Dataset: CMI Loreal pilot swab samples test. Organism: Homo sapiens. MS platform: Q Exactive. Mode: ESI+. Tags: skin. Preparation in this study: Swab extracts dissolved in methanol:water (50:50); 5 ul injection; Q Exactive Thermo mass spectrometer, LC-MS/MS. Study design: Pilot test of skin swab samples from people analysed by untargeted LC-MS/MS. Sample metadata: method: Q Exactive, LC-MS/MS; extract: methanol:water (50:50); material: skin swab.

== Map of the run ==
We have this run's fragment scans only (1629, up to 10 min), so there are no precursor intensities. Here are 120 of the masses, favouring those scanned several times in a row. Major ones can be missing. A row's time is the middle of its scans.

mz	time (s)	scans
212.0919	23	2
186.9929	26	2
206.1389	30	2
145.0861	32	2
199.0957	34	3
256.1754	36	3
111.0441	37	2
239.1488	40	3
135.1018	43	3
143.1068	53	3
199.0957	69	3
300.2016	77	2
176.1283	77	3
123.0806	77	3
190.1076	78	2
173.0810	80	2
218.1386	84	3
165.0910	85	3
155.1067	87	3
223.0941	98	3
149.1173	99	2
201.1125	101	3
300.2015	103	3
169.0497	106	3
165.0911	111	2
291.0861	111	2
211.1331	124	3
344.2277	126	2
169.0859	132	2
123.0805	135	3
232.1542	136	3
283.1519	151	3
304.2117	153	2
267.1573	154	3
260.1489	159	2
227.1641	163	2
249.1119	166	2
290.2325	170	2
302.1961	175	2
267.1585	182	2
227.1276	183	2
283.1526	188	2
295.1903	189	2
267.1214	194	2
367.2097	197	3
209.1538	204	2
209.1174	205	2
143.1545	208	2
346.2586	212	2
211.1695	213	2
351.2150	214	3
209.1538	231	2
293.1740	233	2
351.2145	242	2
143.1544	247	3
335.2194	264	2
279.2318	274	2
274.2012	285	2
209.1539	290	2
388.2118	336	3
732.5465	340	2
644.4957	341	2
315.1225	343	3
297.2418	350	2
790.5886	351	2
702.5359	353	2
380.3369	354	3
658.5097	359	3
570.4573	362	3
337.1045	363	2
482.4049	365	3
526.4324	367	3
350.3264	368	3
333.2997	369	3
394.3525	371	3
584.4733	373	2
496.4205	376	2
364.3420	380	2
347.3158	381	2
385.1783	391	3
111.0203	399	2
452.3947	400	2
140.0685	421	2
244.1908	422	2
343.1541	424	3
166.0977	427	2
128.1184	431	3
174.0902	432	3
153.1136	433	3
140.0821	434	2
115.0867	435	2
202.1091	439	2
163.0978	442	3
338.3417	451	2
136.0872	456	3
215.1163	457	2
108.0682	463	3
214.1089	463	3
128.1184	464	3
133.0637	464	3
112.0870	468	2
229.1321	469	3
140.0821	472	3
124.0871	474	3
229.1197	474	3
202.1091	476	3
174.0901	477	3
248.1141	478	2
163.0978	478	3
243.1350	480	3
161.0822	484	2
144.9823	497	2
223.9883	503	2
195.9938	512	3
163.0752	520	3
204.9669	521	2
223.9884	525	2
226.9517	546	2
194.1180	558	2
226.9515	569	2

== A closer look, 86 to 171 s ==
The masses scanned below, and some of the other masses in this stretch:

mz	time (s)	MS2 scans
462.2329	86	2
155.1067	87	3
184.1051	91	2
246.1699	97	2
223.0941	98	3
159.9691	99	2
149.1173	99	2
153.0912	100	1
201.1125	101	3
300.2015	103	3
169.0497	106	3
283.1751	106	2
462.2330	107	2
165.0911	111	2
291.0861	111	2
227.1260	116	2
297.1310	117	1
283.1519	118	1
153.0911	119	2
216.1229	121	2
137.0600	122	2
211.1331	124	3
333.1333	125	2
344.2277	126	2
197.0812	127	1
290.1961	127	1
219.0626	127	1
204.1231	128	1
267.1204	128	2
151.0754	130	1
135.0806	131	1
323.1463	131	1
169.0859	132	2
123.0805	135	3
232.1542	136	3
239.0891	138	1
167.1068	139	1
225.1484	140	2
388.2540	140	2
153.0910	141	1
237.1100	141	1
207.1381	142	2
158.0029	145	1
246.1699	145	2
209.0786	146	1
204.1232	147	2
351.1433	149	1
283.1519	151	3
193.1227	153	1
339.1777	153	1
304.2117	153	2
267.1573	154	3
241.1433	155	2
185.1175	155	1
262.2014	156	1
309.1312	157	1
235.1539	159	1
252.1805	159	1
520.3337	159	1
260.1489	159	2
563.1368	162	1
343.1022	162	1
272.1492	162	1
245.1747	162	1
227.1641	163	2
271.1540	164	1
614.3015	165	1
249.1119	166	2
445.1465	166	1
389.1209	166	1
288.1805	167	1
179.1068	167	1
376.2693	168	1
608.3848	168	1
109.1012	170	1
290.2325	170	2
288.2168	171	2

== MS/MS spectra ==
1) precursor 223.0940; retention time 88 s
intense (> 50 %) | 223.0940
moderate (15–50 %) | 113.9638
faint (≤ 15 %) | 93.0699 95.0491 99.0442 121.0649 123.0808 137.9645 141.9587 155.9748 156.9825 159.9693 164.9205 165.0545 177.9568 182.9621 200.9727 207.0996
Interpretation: Ion formula C10H16NaO4+; adduct and structure open. Another ion of the same compound would help confirm this.

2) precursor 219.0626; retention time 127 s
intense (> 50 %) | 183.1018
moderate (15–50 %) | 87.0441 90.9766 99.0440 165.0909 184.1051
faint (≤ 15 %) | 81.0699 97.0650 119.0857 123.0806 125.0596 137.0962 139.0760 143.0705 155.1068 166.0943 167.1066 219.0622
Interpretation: Ion formula C10H12NaO4+; adduct and structure open. Another ion of the same compound would help confirm this. Much of the strong signal is not assigned to this ion.

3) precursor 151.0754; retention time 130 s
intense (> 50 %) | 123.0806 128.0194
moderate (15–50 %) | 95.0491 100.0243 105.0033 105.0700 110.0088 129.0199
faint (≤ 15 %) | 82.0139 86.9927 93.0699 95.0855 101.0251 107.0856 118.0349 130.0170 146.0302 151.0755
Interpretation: Ion formula C9H11O2+; adduct and structure open. Much of the strong signal is not assigned to this ion.

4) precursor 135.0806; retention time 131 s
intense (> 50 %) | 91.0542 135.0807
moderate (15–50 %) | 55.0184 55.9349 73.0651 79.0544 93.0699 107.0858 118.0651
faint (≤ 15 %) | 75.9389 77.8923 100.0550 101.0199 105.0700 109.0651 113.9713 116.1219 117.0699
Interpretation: Ion C9H11O+, likely [M+H]+ of C9H10O; structure open.
Structure candidates for C9H10O [M+H]+, most likely first:
- Hydrocinnamaldehyde, O=CCCc1ccccc1: 15%
- 2-Phenylpropanal, CC(C=O)c1ccccc1: 6%
- 3-cyclohexa-1,3-dien-1-ylprop-2-enal, O=CC=CC1=CC=CCC1: 5%
- Cinnamic alcohol, OCC=Cc1ccccc1: 4%
- other: 70%

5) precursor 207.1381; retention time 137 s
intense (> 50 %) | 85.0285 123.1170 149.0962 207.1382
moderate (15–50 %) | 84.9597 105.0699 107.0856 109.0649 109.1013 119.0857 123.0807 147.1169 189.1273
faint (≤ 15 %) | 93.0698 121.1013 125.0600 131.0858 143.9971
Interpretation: Assigned ions: 149.0962 C10H13O+, 123.1170 C9H15+, 123.0807 C8H11O+, 85.0285 C4H5O2+. Ion C13H19O2+, likely [M+H]+ of C13H18O2; structure open.

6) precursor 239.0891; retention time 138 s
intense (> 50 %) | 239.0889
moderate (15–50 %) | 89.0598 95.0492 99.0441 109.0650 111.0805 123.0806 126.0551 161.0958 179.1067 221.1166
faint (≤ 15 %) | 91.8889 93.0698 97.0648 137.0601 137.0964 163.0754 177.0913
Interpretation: Ion C10H16NaO5+, likely [M+Na]+ of C10H16O5; structure open. Another ion of the same compound would help confirm this.

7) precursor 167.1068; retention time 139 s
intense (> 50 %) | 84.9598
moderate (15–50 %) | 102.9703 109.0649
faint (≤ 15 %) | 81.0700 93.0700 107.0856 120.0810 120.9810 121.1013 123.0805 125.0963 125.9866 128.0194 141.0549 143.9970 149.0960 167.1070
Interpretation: Assigned ions: 109.0649 C7H9O+, 107.0856 C8H11+, 81.0700 C6H9+. Ion C10H15O2+, likely [M+H]+ of C10H14O2; structure open. Much of the strong signal is not assigned to this ion.

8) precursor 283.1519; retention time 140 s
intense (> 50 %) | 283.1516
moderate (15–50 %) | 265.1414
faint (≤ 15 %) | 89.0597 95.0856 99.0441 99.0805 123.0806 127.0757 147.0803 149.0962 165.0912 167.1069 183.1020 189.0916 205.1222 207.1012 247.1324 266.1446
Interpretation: Ion C13H24NaO5+, likely [M+Na]+ of C13H24O5; structure open.

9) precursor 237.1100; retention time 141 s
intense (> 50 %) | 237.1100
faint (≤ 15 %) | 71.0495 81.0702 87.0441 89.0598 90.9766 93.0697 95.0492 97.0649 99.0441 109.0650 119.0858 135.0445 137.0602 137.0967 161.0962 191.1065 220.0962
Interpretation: Ion C11H18NaO4+, likely [M+Na]+ of C11H18O4; structure open. Another ion of the same compound would help confirm this.

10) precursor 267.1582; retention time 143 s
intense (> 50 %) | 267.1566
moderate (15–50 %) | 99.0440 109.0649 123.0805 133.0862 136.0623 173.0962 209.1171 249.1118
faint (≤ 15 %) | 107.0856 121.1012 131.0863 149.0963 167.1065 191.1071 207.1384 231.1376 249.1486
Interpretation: Ranked ion formulas (unconfirmed): C15H23O4+ 0.79. If C15H23O4+: assigned ions: 209.1171 C12H17O3+, 109.0649 C7H9O+, 99.0440 C5H7O2+. Losses from the precursor: H2O to 249.1486, 2 H2O to 231.1376, C2H4O2 to 207.1384, C6H10O4 to 121.1012.

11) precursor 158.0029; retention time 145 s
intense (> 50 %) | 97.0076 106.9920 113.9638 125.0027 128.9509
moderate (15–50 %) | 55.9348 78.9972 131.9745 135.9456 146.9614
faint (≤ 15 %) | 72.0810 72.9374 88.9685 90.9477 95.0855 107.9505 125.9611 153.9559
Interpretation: Reads as iron adduct ion (FeC5H10O2+). A better scan would help confirm this.

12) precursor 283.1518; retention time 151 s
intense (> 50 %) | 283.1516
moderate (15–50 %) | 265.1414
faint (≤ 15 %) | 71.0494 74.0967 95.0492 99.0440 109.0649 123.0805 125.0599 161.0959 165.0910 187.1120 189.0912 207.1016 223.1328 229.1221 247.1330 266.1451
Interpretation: Ion C13H24NaO5+, likely [M+Na]+ of C13H24O5; structure open. A better scan would help confirm this.

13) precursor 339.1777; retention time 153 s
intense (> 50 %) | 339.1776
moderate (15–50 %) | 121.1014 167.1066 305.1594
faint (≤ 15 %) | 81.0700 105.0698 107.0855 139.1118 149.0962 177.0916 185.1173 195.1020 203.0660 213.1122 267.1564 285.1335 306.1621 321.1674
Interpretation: Losses from the precursor: H2O to 321.1674. By mass alone: 149.0962 C10H13O+, 139.1118 C9H15O+, 121.1014 C9H13+, 107.0855 C8H11+, 81.0700 C6H9+.

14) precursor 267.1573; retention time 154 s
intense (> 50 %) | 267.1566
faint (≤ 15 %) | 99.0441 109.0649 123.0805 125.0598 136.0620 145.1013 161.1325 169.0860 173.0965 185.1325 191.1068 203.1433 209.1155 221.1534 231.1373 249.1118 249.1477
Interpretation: Ion formula probably C13H24NaO4+. Another ion of the same compound would help confirm this.

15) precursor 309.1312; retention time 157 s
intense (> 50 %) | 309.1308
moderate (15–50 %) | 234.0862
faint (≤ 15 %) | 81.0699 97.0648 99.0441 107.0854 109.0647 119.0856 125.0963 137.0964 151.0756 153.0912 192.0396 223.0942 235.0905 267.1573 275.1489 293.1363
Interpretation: Ion formula probably C14H22NaO6+.
Structure candidates for C14H22O6 [M+Na]+, most likely first:
- COc1cc(CCCO)cc(OC)c1OC(CO)CO: 10%
- other: 90%

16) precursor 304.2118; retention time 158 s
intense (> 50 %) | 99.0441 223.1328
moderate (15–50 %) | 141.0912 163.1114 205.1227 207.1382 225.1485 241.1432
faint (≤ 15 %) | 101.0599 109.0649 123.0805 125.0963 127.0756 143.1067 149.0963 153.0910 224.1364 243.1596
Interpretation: Ion formula probably C15H30NO5+.

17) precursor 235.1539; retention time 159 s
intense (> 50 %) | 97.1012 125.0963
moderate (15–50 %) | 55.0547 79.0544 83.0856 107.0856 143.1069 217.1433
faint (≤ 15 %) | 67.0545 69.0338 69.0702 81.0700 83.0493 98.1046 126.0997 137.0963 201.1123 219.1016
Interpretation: Tentatively the lipid MG 8:0;O (C11H22O5, [M+H]+).

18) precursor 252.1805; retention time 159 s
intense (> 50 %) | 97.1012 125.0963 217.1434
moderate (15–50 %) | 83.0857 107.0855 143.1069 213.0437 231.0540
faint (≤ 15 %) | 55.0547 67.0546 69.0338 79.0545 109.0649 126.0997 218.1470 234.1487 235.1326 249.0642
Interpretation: Elutes with scan 17, and together they fit one molecule, C11H22O5, as [M+H]+ there and [M+NH4]+ here. The ion is then C11H26NO5+.

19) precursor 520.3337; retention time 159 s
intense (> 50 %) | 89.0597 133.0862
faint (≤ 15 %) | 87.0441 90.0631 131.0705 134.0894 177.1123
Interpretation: [M+NH4]+ of undecaethylene glycol (C22H46O12); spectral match. OCCOCCOCCOCCOCCOCCOCCOCCOCCOCCOCCO. (Organic oxygen compounds > Organooxygen compounds)

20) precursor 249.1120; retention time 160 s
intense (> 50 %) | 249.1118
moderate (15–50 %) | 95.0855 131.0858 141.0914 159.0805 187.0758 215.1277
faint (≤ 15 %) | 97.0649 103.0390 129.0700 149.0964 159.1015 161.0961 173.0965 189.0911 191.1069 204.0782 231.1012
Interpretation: Fragments: 187.0758 C12H11O2+, 161.0961 C11H13O+, 159.0805 C11H11O+, 141.0914 C8H13O2+, 131.0858 C10H11+, 95.0855 C7H11+. Ion formula C14H17O4+; adduct and structure open.

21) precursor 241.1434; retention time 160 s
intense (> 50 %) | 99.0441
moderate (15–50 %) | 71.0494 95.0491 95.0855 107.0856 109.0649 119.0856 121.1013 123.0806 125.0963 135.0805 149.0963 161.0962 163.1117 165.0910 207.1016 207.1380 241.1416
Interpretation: Ion formula C13H21O4+; adduct and structure open.

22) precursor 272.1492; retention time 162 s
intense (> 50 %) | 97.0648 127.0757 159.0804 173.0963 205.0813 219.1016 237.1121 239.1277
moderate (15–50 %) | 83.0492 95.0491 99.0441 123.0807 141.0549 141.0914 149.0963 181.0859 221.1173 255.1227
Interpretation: Fragment formulas: 219.1016 C13H15O3+, 97.0648 C6H9O+. Ion formula probably C13H22NO5+.

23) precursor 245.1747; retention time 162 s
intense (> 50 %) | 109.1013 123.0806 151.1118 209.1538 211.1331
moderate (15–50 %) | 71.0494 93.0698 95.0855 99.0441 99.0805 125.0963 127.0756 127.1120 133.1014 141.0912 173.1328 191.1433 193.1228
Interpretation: Ion C13H25O4+, likely [M+H]+ of C13H24O4; structure open.

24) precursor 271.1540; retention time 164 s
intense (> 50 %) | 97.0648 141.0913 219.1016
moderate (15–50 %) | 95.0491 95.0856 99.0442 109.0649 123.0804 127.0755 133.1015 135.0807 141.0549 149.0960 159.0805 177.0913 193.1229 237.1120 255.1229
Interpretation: Assigned product ions: 237.1120 C13H17O4+, 219.1016 C13H15O3+, 159.0805 C11H11O+, 141.0913 C8H13O2+, 141.0549 C7H9O3+, 97.0648 C6H9O+. Ion formula C14H23O5+; adduct and structure open.

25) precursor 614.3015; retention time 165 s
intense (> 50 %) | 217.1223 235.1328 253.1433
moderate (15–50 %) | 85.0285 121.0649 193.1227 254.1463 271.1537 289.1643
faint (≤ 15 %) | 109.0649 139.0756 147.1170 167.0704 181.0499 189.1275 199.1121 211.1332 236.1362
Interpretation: Ion C26H48NO15+, likely [M+NH4]+ of C26H44O15; structure open. Likely class: Fatty Acyls.

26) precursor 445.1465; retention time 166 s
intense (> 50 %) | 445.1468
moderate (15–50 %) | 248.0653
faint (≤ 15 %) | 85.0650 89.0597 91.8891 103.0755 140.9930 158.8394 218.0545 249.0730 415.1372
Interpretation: Ion C21H26NaO9+, likely [M+Na]+ of C21H26O9; structure open.
Structure candidates for C21H26O9 [M+Na]+, most likely first:
- COc1cc(C(O)C(CO)Oc2c(OC)cc(C(=O)CCO)cc2OC)ccc1O: 51%
- other: 49%

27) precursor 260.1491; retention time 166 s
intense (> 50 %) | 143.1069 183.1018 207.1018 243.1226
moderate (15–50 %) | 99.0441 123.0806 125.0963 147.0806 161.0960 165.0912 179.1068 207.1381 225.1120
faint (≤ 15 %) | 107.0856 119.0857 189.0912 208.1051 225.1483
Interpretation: Fragment formulas: 207.1018 C12H15O3+, 183.1018 C10H15O3+, 143.1069 C8H15O2+. Ion C12H22NO5+, likely [M+NH4]+ of C12H18O5; structure open.

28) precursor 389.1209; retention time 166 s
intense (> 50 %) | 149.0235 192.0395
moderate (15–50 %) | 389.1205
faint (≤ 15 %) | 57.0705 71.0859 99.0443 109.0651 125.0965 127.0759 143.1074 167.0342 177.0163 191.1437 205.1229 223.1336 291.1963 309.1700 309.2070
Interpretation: Ion C18H22NaO8+, likely [M+Na]+ of C18H22O8; structure open.

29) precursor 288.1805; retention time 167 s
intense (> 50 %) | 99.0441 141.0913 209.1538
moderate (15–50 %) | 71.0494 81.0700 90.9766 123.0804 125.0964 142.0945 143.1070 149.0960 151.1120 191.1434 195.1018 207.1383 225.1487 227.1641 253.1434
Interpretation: Ion formula C14H26NO5+; adduct and structure open.

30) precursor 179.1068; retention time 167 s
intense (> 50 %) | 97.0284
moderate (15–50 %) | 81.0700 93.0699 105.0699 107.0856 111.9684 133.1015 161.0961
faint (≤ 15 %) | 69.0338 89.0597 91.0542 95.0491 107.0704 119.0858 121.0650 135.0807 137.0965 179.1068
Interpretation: Assigned product ions: 133.1015 C10H13+, 105.0699 C8H9+, 97.0284 C5H5O2+, 93.0699 C7H9+. Ion formula C11H15O2+; adduct and structure open.

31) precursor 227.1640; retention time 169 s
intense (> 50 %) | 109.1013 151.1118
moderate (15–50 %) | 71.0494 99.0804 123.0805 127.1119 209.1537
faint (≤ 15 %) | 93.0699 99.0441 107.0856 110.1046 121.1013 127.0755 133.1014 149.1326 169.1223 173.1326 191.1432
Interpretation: Elutes with scan 23, and the two masses fit one molecule, C13H24O4, as [M+H]+ there and [M+H-H2O]+ here. That would make the ion C13H23O3+.

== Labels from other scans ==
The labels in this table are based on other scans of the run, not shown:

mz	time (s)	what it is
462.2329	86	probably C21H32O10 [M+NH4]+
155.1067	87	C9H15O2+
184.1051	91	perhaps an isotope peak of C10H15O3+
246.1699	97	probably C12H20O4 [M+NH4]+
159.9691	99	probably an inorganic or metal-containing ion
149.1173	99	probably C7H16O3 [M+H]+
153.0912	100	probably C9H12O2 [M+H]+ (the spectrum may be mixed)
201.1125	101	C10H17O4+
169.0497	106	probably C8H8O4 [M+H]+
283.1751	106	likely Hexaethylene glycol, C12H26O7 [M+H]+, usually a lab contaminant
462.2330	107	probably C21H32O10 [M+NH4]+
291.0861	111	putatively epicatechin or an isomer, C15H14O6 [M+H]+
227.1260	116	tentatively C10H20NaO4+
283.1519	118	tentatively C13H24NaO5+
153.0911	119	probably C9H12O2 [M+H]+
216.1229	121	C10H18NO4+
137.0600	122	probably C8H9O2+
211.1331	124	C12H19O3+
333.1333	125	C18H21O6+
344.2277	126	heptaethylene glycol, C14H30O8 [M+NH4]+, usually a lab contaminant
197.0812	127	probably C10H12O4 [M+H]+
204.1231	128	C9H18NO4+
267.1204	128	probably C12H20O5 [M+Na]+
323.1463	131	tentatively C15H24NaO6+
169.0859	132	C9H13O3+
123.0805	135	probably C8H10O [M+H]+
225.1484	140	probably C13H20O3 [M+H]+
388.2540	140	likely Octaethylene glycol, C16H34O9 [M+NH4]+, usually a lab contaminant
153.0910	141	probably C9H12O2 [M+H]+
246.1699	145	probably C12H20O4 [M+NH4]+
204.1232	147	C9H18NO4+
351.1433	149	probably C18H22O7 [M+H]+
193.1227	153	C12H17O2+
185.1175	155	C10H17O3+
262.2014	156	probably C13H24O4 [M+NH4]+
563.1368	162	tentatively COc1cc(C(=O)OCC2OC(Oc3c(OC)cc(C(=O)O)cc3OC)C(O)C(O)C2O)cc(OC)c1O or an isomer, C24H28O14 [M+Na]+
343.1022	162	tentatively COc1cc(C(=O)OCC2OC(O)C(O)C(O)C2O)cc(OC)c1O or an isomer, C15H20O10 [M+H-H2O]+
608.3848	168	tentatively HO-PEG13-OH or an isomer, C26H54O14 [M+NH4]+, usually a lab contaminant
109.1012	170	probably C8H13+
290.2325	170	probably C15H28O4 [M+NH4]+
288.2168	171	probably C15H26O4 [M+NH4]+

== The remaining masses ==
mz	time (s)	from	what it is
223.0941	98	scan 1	probably C10H16NaO4+
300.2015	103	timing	probably [M+NH4]+ of the molecule that gives 283.1751 (likely Hexaethylene glycol), usually a lab contaminant
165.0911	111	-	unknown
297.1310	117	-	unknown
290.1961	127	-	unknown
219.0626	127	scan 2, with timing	probably [M+Na]+ of the molecule that gives 197.0812 (C10H12O4)
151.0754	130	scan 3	probably C9H11O2+ (the spectrum may be mixed)
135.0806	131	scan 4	probably C9H10O [M+H]+
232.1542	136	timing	probably [M+NH4]+ of the molecule that gives 237.1100 (C11H18O4)
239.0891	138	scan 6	probably C10H16O5 [M+Na]+
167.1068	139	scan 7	probably C10H14O2 [M+H]+ (the spectrum may be mixed)
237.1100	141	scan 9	probably C11H18O4 [M+Na]+
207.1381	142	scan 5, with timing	probably [M+H-H2O]+ of the molecule that gives 225.1484 (C13H20O3)
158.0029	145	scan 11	probably an iron adduct ion
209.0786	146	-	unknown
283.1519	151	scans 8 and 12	probably C13H24O5 [M+Na]+
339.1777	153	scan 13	unknown
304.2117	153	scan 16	tentatively C15H30NO5+
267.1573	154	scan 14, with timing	probably [M+Na]+ of the molecule that gives 262.2014 (C13H24O4)
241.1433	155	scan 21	C13H21O4+
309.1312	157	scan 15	tentatively C14H22NaO6+
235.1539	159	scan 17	tentatively MG 8:0;O, C11H22O5 [M+H]+
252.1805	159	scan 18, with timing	probably [M+NH4]+ of the molecule that gives 235.1539 (tentatively MG 8:0;O)
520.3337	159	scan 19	putatively undecaethylene glycol, C22H46O12 [M+NH4]+, usually a lab contaminant
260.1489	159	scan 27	probably C12H18O5 [M+NH4]+
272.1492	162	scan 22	tentatively C13H22NO5+
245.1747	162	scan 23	probably C13H24O4 [M+H]+
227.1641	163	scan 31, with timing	probably [M+H-H2O]+ of the molecule that gives 245.1747 (C13H24O4)
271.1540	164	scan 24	C14H23O5+
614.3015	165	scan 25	probably C26H44O15 [M+NH4]+
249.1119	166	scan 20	C14H17O4+
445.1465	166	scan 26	probably C21H26O9 [M+Na]+
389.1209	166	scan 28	probably C18H22O8 [M+Na]+
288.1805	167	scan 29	C14H26NO5+
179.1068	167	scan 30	C11H15O2+
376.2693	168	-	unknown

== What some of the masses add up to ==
- At 106 s, 2 masses probably come from one molecule, likely Hexaethylene glycol (C12H26O7), usually a lab contaminant: 283.1751 [M+H]+ and 300.2015 [M+NH4]+.
- At 127 s, 2 masses probably come from one molecule, C10H12O4: 197.0812 [M+H]+ and 219.0626 [M+Na]+.
- At 140 s, 2 masses probably come from one molecule, C13H20O3: 225.1484 [M+H]+ and 207.1381 [M+H-H2O]+.
- At 141 s, 2 masses probably come from one molecule, C11H18O4: 237.1100 [M+Na]+ and 232.1542 [M+NH4]+.
- At 156 s, 2 masses probably come from one molecule, C13H24O4: 262.2014 [M+NH4]+ and 267.1573 [M+Na]+.
- At 159 s, 2 masses probably come from one molecule, tentatively MG 8:0;O (C11H22O5): 235.1539 [M+H]+ and 252.1805 [M+NH4]+.
- At 162 s, 2 masses probably come from one molecule, C13H24O4: 245.1747 [M+H]+ and 227.1641 [M+H-H2O]+.